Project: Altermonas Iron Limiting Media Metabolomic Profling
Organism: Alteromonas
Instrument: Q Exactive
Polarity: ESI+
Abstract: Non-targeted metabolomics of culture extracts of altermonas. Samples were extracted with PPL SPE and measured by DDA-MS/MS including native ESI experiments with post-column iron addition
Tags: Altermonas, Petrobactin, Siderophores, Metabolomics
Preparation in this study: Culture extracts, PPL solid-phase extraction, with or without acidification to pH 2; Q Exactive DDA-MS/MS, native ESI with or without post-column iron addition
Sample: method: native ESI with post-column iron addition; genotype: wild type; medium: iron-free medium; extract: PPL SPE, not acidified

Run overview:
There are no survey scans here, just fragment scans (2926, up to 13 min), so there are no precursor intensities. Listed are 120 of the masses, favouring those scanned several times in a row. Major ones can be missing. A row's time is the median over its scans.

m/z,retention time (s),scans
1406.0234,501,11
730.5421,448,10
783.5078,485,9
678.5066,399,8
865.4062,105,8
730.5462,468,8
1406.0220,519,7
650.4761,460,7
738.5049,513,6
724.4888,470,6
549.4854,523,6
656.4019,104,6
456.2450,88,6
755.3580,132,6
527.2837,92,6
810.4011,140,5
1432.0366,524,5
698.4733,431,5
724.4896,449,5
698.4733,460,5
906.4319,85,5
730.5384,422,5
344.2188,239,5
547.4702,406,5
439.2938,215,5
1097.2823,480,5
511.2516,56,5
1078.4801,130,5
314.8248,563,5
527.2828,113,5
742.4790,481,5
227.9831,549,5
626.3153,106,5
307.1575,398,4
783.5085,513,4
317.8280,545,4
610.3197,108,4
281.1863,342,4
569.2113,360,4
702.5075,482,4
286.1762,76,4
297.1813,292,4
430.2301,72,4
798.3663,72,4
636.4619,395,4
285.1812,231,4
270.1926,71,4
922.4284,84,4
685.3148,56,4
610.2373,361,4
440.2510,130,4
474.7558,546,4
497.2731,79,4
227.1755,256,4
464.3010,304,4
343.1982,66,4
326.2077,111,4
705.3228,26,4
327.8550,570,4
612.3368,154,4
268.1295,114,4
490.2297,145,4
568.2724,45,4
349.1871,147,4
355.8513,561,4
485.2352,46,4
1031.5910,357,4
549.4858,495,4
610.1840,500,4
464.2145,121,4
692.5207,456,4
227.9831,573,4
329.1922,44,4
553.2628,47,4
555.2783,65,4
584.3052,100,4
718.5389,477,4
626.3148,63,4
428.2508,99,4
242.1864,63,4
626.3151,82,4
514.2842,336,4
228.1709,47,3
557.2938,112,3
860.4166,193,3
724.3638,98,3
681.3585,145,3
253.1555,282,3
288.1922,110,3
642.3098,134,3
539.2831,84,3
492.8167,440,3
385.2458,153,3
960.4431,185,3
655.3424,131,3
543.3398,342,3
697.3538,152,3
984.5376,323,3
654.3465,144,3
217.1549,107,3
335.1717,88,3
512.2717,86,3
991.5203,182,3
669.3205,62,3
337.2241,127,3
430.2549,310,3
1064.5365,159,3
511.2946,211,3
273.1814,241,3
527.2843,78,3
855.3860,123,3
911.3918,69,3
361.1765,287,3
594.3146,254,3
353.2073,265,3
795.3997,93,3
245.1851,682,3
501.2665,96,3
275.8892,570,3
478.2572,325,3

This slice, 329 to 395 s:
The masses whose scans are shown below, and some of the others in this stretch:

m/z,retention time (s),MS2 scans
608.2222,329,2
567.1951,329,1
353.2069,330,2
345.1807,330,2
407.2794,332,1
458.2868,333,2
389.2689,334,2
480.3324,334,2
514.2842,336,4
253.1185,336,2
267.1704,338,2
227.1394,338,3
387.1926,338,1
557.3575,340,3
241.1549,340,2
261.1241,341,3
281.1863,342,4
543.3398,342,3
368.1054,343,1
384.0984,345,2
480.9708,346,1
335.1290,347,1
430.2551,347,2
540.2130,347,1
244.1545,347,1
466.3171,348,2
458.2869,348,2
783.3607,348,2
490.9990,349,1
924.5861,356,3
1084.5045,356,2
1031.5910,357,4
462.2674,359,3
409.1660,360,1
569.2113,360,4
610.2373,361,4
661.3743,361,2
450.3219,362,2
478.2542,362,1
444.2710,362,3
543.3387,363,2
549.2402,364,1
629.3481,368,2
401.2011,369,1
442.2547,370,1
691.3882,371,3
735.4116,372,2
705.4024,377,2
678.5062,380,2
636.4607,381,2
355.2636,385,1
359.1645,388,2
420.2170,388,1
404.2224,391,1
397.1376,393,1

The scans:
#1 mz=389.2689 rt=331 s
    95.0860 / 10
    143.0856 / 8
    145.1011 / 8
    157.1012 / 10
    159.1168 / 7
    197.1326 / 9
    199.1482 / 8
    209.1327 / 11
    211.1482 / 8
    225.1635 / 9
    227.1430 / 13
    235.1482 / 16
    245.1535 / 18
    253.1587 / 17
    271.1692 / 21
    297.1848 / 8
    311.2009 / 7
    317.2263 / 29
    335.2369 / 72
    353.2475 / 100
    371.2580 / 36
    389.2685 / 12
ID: Ion formula C24H37O4+; adduct and structure open. Confidence 1.00. Likely class: Steroids and steroid derivatives.

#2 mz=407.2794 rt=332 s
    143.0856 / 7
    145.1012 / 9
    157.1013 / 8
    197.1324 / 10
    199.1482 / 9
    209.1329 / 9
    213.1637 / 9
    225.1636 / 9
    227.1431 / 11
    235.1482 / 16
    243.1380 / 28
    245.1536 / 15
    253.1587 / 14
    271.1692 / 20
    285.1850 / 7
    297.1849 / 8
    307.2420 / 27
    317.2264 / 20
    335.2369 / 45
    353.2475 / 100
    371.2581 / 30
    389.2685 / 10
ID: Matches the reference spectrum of 3-alpha-7-beta-12-keto. Formula C24H38O5, ion [M+H]+, structure CC(CCC(=O)O)C1CCC2C3C(O)CC4CC(O)CCC4(C)C3CC(=O)C12C.

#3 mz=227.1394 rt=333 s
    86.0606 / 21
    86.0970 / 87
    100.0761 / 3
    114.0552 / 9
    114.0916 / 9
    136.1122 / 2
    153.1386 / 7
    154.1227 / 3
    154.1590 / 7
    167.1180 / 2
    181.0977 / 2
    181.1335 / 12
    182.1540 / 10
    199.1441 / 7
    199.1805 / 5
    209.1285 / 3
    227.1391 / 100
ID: Ion formula C11H19N2O3+; adduct and structure open. Confidence 1.00. Likely class: Carboxylic acids and derivatives.

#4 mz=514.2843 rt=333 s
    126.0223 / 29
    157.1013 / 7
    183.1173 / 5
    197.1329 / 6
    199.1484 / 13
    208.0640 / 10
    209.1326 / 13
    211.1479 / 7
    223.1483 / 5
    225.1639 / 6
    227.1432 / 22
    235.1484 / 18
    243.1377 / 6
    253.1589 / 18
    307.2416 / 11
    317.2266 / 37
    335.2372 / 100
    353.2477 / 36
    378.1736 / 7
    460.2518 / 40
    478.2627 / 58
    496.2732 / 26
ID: Ion formula C26H44NO7S+; adduct and structure open. Confidence 1.00.

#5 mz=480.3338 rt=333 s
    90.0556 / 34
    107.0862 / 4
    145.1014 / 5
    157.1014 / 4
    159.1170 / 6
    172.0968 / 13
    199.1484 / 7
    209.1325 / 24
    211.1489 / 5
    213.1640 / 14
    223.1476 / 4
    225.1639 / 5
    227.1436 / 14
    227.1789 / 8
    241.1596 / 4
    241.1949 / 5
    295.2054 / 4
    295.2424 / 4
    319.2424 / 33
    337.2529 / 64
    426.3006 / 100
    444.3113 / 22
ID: [M+H]+ of Ala-CA (C27H45NO6); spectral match. CC(NC(=O)CCC(C)C1CCC2C3C(O)CC4CC(O)CCC4(C)C3CC(O)C12C)C(=O)O

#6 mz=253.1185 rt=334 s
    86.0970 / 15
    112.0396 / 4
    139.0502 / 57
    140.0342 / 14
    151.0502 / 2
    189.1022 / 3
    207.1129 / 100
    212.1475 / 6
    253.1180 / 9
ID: C12H17N2O4+; most likely C12H16N2O4 as [M+H]+. No structure assigned. Confidence 0.96.
Possible structures for C12H16N2O4 [M+H]+ (probability):
- CCC(C)C(NC(=O)c1ncccc1O)C(=O)O: 0.16
- not listed: 0.84

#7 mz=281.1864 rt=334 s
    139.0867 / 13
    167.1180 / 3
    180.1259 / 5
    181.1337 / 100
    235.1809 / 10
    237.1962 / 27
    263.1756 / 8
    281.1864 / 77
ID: C15H25N2O3+; most likely C15H24N2O3 as [M+H]+. No structure assigned. Confidence 0.74.

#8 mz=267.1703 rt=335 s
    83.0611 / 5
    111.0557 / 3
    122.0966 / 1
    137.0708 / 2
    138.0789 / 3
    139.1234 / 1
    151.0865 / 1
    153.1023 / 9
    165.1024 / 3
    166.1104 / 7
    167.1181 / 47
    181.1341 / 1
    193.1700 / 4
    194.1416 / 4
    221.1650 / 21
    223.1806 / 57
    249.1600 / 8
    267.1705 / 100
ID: Ion formula C14H23N2O3+; adduct and structure open. Confidence 0.99.

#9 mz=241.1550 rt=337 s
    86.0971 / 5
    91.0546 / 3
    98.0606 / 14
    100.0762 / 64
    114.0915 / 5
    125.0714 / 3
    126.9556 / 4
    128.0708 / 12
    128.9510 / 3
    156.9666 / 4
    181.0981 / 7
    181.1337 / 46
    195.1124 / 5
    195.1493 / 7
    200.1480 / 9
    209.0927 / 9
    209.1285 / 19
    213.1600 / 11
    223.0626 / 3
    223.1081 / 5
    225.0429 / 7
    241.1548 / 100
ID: Ion formula C12H21N2O3+; adduct and structure open. Confidence 0.99.

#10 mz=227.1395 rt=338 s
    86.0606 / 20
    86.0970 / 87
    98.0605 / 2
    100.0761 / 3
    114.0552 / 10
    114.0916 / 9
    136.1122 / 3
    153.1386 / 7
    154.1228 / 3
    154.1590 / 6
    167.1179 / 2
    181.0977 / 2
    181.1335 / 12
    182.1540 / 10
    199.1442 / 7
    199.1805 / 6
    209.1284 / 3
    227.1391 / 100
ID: Ion formula C11H19N2O3+; adduct and structure open. Confidence 1.00.

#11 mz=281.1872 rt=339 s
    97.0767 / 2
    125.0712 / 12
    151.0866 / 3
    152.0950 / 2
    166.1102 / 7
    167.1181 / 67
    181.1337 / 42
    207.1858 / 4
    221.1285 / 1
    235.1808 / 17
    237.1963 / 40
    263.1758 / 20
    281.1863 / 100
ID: Ion formula C15H25N2O3+; adduct and structure open. Confidence 0.99.

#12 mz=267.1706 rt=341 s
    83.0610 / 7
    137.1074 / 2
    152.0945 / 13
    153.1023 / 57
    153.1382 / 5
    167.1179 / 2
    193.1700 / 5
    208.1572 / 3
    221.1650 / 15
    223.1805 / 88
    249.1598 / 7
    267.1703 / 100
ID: Ion formula C14H23N2O3+; adduct and structure open. Confidence 0.99.

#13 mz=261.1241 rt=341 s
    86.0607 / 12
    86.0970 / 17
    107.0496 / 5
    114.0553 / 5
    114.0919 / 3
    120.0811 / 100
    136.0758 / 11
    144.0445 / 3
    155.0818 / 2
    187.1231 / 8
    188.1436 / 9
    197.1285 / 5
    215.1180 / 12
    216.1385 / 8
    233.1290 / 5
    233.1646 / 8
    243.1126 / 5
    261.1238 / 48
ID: Ion formula C14H17N2O3+; adduct and structure open. Confidence 1.00.

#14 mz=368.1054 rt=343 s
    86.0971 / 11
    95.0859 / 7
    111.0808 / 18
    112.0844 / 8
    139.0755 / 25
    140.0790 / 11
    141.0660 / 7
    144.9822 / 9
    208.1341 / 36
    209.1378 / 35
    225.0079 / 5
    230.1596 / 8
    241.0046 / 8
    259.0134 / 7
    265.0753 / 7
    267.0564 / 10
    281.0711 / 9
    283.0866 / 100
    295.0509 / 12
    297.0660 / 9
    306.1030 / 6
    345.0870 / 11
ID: By mass alone: 141.0660 C6H9N2O2+, 111.0808 C7H11O+, 95.0859 C7H11+, 86.0971 C5H12N+.

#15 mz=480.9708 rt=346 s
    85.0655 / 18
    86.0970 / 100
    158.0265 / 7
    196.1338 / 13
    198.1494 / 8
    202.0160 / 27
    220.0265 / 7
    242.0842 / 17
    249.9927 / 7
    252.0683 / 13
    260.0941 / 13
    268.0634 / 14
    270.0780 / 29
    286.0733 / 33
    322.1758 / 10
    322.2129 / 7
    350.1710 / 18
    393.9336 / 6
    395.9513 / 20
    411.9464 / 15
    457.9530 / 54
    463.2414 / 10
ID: By mass alone: 86.0970 C5H12N+, 85.0655 C5H9O+. Commonly read as 86.0970 (leucine or isoleucine immonium), though other structures fit.

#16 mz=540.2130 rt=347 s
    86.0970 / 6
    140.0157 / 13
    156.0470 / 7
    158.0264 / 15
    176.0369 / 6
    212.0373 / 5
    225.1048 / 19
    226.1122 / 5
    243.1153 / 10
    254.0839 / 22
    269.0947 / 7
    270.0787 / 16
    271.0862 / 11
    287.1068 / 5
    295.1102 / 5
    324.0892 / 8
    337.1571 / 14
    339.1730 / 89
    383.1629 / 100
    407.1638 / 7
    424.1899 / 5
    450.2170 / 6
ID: By mass alone: 86.0970 C5H12N+. Tentative formulas, best first: C22H40NO10P2+, score 0.14.

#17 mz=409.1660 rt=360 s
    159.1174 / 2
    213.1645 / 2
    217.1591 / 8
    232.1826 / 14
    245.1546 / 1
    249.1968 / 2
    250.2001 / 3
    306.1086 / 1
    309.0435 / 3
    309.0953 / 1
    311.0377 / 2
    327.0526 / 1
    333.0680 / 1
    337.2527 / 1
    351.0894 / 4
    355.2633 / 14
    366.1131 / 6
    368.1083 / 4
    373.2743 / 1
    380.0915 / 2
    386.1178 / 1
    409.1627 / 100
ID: By mass alone: 159.1174 C12H15+.

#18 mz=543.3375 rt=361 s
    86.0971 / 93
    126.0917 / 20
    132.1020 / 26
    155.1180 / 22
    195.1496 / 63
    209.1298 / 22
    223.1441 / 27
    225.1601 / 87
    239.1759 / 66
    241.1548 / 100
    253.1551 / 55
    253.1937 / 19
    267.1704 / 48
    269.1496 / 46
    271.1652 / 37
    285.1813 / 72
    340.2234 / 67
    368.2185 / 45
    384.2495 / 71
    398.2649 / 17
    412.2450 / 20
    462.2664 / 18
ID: Ion formula probably C26H47N4O8+. Confidence 0.59.

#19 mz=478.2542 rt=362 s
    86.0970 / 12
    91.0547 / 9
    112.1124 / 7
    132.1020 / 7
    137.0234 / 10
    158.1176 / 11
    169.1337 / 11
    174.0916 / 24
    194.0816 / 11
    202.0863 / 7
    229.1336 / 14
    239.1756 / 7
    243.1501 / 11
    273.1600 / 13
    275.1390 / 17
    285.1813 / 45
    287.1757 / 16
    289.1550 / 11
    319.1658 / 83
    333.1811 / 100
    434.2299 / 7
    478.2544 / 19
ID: Ion formula probably C24H36N3O7+. Confidence 0.69.

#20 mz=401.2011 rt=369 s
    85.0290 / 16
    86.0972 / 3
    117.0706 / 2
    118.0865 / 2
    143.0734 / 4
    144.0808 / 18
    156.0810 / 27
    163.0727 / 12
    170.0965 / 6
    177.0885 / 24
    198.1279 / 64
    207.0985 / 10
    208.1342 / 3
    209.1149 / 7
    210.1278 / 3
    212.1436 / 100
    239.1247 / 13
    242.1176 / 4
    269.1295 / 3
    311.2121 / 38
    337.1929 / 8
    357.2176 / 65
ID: By mass alone: 170.0965 C12H12N+, 156.0810 C11H10N+, 144.0808 C10H10N+, 85.0290 C4H5O2+.

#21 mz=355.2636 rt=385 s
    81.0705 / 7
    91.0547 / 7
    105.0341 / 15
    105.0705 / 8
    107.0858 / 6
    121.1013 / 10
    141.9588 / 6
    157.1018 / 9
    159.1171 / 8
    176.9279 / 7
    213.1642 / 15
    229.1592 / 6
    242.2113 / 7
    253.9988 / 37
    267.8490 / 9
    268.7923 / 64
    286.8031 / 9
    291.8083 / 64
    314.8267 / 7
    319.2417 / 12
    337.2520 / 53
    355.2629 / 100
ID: Mass differences fit 2 H2O to 319.2417. C24H35O2+; most likely C24H38O4 as [M+H-2H2O]+. No structure assigned.

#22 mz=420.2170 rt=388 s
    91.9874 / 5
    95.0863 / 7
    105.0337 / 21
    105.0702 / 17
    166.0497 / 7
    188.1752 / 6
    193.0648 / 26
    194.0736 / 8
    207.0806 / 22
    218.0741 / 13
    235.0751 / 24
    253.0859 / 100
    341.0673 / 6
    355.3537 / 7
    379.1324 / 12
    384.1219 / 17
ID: Ion formula probably C26H30NO4+. Confidence 0.58.

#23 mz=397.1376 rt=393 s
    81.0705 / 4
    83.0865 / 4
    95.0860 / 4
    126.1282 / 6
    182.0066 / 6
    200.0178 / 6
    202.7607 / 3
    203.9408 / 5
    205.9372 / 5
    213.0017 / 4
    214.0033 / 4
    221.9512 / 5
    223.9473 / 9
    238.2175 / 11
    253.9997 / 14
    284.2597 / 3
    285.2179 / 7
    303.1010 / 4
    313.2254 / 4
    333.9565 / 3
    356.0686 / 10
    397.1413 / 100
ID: By mass alone: 126.1282 C8H16N+, 95.0860 C7H11+, 81.0705 C6H9+.

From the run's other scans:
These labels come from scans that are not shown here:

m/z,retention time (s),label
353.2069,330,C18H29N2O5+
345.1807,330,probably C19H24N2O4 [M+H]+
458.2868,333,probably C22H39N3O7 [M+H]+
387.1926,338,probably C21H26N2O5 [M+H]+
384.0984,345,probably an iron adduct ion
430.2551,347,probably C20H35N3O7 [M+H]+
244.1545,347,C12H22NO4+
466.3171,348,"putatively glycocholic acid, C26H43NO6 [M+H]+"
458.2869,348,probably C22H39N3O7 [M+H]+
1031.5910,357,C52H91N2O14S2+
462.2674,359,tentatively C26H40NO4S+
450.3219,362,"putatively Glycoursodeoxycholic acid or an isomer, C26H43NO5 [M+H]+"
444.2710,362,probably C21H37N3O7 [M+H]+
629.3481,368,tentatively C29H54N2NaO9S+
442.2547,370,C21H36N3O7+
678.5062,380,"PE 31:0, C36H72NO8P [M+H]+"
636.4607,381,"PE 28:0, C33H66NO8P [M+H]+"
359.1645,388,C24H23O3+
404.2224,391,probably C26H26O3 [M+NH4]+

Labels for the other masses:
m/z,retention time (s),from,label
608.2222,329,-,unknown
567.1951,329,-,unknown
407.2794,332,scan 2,"putatively 3-alpha-7-beta-12-keto, C24H38O5 [M+H]+"
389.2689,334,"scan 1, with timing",probably [M+H-H2O]+ of the molecule that gives 407.2794 (putatively 3-alpha-7-beta-12-keto)
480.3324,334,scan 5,"putatively Ala-CA, C27H45NO6 [M+H]+"
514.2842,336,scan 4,C26H44NO7S+
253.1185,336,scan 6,probably C12H16N2O4 [M+H]+
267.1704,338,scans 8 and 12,C14H23N2O3+
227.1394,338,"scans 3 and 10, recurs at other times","C11H19N2O3+ (perhaps background, or a peak's tail)"
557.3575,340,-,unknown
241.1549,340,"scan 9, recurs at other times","C12H21N2O3+ (perhaps background, or a peak's tail)"
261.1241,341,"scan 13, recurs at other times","C14H17N2O3+ (perhaps background, or a peak's tail)"
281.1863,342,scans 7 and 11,probably C15H24N2O3 [M+H]+
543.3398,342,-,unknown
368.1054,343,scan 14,unknown
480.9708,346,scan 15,unknown
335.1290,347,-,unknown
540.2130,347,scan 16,unknown
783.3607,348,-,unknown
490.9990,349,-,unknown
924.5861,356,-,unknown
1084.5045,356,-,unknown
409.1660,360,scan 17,unknown
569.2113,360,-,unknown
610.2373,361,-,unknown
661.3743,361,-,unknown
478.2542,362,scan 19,tentatively C24H36N3O7+
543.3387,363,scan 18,tentatively C26H47N4O8+
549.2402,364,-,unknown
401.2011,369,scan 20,unknown
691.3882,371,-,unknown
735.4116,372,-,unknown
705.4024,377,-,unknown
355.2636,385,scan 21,probably C24H38O4 [M+H-2H2O]+
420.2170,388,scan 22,tentatively C26H30NO4+
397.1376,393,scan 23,unknown

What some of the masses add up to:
- At 332 s, 2 masses probably come from one molecule, putatively 3-alpha-7-beta-12-keto (C24H38O5): 407.2794 [M+H]+ and 389.2689 [M+H-H2O]+.